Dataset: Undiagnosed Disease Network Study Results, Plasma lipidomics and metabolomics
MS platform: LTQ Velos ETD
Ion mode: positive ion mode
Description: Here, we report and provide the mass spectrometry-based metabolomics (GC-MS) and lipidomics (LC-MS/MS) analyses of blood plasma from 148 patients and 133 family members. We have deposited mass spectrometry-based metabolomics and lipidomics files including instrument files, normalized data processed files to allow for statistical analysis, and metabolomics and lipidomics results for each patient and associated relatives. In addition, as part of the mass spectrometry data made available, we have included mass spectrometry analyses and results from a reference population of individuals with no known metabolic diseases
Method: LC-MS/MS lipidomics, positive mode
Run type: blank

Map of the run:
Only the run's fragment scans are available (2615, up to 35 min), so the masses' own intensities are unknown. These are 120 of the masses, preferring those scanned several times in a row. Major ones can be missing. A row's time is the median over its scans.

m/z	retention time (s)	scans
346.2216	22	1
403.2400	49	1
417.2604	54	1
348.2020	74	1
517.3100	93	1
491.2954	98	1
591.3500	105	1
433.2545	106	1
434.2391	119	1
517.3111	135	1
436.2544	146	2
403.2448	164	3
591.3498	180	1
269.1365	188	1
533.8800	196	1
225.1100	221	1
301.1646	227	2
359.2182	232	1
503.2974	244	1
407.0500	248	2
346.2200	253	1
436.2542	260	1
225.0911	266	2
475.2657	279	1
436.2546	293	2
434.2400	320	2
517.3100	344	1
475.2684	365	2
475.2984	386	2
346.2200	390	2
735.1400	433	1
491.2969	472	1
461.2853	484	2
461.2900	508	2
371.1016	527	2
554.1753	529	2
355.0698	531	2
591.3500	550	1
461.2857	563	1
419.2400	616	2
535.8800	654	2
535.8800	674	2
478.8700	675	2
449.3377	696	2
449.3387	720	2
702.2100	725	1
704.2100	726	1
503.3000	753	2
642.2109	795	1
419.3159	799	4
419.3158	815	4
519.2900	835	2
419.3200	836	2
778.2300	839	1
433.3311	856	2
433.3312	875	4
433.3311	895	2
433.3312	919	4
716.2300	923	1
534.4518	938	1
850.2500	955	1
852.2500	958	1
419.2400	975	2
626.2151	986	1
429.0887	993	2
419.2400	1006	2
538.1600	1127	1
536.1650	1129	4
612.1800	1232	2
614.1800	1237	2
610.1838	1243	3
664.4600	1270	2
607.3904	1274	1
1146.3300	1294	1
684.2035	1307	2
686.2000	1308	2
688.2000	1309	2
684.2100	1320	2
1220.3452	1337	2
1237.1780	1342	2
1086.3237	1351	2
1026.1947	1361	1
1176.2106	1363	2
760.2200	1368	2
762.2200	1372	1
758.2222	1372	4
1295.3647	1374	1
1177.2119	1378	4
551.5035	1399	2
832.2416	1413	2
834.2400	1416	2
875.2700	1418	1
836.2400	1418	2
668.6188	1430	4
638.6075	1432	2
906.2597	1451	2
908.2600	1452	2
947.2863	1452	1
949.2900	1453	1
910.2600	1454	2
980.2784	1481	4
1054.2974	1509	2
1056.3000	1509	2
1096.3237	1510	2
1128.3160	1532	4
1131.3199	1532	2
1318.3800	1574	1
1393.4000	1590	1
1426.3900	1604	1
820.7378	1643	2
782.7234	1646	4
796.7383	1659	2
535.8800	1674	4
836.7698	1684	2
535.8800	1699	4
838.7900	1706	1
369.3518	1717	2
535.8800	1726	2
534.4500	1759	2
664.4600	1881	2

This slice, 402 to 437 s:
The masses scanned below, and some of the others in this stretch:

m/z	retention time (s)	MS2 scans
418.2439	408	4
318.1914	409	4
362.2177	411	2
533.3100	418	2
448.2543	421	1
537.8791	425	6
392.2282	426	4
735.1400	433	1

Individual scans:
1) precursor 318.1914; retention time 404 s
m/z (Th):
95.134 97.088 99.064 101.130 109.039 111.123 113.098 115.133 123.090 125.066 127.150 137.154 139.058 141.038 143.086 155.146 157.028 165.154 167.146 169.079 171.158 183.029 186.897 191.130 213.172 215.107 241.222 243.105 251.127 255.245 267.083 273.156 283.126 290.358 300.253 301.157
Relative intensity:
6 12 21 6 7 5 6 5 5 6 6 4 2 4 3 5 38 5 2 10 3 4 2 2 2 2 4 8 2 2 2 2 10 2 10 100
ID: Composition C15H28NO6+; not identified further. This scan alone may not settle the call. Much of the strong signal is not assigned to this ion.

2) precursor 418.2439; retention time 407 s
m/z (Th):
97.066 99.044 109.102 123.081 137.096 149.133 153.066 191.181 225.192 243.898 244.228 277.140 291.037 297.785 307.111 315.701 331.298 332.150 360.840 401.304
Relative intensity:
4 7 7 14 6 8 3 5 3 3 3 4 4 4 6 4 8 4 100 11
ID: Fragments with one fitting formula: 137.096 C9H13O+, 123.081 C8H11O+, 99.044 C5H7O2+.

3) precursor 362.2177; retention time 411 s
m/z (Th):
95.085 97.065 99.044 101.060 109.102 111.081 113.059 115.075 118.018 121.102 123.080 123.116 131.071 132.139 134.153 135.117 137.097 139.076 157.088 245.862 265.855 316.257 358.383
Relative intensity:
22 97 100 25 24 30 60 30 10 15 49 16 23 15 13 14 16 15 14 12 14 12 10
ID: Likely formula C17H28O7 ([M+NH4]+, ion C17H32NO7+). (p = 0.79).
Peaks:
- 95.085 = C7H11+
- 97.065 = C6H9O+
- 99.044 = C5H7O2+
- 101.060 = C5H9O2+
- 109.102 = C8H13+
- 111.081 = C7H11O+
- 113.059 = C6H9O2+
- 115.075 = C6H11O2+
- 121.102 = C9H13+
- 123.080 = C8H11O+
- 123.116 = C9H15+
- 131.071 = C6H11O3+
- 135.117 = C10H15+
- 137.097 = C9H13O+
- 139.076 = C8H11O2+
- 157.088 = C11H11N+•

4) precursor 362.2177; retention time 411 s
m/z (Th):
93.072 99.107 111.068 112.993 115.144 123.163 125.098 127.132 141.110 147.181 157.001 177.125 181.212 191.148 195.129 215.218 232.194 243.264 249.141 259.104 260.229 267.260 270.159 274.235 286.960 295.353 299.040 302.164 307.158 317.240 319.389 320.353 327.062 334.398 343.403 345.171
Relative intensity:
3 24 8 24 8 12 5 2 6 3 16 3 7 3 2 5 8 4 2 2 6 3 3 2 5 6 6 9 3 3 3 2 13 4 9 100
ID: Composition C17H32NO7+; not identified further. This scan alone may not settle the call.

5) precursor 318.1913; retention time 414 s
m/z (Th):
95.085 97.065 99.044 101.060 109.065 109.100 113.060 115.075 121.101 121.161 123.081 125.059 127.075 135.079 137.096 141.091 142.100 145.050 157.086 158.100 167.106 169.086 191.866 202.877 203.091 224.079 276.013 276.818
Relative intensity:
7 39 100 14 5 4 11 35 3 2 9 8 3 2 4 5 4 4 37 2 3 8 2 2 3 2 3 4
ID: Likely formula C15H24O6 ([M+NH4]+, ion C15H28NO6+). (p = 0.87).
Possible structures for C15H24O6 [M+NH4]+ (probability):
- CC=COC1C(C2COC(C)(C)O2)OC2OC(C)(C)OC21 (0.11)
- none of these (0.89)
Peaks:
- 95.085 = C7H11+
- 97.065 = C6H9O+
- 99.044 = C5H7O2+
- 101.060 = C5H9O2+
- 109.065 = C7H9O+
- 109.100 = C8H13+
- 113.060 = C6H9O2+
- 115.075 = C6H11O2+
- 123.081 = C8H11O+
- 125.059 = C7H9O2+
- 141.091 = C8H13O2+
- 157.086 = C8H13O3+
- 169.086 = C9H13O3+

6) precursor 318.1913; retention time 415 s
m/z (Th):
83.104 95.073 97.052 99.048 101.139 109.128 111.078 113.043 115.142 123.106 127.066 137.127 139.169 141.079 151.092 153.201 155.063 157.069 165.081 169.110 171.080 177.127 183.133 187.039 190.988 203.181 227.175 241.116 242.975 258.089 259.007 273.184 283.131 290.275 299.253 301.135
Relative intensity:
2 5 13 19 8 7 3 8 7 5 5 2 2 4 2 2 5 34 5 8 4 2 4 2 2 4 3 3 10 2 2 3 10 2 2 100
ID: Composition C15H28NO6+; not identified further. This scan alone may not settle the call. Much of the strong signal is not assigned to this ion.

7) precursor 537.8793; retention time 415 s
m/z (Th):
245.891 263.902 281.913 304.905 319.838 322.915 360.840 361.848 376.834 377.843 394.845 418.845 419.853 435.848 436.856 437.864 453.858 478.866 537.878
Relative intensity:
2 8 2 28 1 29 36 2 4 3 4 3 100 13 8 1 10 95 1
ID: Likely inorganic or metal-containing ion. (p = 0.80)

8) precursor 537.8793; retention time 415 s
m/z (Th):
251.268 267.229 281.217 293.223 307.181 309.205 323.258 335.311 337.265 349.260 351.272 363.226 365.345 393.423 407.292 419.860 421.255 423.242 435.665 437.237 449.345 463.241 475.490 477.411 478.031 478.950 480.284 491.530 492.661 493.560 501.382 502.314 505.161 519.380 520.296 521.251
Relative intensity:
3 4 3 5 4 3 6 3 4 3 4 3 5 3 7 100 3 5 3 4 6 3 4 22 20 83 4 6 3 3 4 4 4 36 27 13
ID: Likely inorganic or metal-containing ion. This scan alone may not settle the call. (p = 0.78)

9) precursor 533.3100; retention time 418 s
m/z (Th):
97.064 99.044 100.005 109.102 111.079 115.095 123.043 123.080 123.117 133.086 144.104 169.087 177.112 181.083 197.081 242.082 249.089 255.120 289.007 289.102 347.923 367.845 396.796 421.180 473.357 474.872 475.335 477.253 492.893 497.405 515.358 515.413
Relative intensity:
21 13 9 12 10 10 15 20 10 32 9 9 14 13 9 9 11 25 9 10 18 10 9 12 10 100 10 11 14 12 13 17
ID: Ion formula probably C30H45O8+. This scan alone may not settle the call.

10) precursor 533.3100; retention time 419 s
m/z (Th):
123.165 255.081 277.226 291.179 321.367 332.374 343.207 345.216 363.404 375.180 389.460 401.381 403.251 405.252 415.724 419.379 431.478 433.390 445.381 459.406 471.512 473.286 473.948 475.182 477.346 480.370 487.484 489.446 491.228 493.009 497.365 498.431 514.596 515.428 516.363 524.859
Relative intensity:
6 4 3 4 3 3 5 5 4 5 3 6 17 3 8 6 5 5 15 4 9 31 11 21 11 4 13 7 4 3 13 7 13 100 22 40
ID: Ion formula probably C30H45O8+. This scan alone may not settle the call.

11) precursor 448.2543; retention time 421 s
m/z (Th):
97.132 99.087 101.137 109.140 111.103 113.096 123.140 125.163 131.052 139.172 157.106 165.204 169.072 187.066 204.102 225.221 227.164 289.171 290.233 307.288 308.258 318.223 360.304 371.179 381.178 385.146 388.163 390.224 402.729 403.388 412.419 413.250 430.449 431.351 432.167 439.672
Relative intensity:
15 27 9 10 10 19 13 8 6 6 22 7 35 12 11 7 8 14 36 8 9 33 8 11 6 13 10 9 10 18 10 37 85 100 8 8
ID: Fragments with one fitting formula: 169.072 C6H9N4O2+, 113.096 C7H13O+.

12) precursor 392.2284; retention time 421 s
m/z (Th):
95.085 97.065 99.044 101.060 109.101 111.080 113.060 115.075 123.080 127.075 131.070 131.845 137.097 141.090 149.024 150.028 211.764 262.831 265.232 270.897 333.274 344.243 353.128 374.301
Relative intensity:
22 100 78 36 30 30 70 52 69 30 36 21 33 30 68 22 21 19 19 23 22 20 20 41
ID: Ion formula probably C18H34NO8+. (p = 0.64).
Peaks:
- 95.085 = C7H11+
- 97.065 = C6H9O+
- 99.044 = C5H7O2+
- 101.060 = C5H9O2+
- 109.101 = C8H13+
- 111.080 = C7H11O+
- 113.060 = C6H9O2+
- 115.075 = C6H11O2+
- 123.080 = C8H11O+
- 127.075 = C7H11O2+
- 131.070 = C6H11O3+
- 137.097 = C9H13O+
- 141.090 = C8H13O2+
- 149.024 = C8H5O3+

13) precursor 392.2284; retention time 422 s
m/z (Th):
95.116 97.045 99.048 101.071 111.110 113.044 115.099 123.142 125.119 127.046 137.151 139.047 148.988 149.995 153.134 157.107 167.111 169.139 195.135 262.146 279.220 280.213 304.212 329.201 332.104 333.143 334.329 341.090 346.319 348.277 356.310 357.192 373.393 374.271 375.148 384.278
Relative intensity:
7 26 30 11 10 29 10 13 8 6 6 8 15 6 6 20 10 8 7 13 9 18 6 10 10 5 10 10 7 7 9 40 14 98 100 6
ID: Ion formula probably C18H34NO8+. This scan alone may not settle the call.

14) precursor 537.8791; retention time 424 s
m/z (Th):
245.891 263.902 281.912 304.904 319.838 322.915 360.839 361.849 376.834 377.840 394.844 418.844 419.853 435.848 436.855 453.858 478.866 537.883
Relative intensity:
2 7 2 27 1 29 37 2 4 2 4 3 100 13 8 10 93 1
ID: Likely inorganic or metal-containing ion. (p = 0.80)

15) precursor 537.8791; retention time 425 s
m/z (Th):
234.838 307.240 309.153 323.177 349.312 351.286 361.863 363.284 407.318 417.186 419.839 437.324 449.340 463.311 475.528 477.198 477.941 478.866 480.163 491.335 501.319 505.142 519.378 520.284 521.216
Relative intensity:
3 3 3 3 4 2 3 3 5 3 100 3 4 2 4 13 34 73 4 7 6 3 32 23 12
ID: Likely inorganic or metal-containing ion. This scan alone may not settle the call. (p = 0.78)

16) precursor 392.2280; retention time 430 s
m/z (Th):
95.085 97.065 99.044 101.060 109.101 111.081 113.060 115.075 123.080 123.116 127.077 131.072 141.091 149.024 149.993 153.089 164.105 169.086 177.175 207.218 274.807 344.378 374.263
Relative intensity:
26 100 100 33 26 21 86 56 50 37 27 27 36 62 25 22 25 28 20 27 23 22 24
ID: Ion formula probably C18H34NO8+. This scan alone may not settle the call. (p = 0.77).
Peaks:
- 95.085 = C7H11+
- 97.065 = C6H9O+
- 99.044 = C5H7O2+
- 101.060 = C5H9O2+
- 109.101 = C8H13+
- 111.081 = C7H11O+
- 113.060 = C6H9O2+
- 115.075 = C6H11O2+
- 123.080 = C8H11O+
- 123.116 = C9H15+
- 141.091 = C8H13O2+
- 149.024 = C8H5O3+
- 169.086 = C9H13O3+

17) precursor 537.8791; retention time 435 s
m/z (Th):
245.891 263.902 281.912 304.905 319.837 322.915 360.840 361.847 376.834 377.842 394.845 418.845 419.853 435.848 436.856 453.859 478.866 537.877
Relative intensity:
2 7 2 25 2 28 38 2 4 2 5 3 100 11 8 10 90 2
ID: Likely inorganic or metal-containing ion. (p = 0.80)

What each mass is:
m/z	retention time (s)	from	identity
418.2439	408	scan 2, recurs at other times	not assigned (perhaps background, or a peak's tail)
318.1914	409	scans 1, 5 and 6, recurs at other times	probably C15H24O6 [M+NH4]+ (perhaps background, or a peak's tail)
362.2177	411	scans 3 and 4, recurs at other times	probably C17H28O7 [M+NH4]+ (perhaps background, or a peak's tail)
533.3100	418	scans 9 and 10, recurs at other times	tentatively C30H45O8+ (perhaps background, or a peak's tail)
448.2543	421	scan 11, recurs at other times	not assigned (perhaps background, or a peak's tail)
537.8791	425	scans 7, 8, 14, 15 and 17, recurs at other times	probably an inorganic or metal-containing ion (perhaps background, or a peak's tail)
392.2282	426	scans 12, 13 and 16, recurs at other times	tentatively C18H34NO8+ (perhaps background, or a peak's tail)
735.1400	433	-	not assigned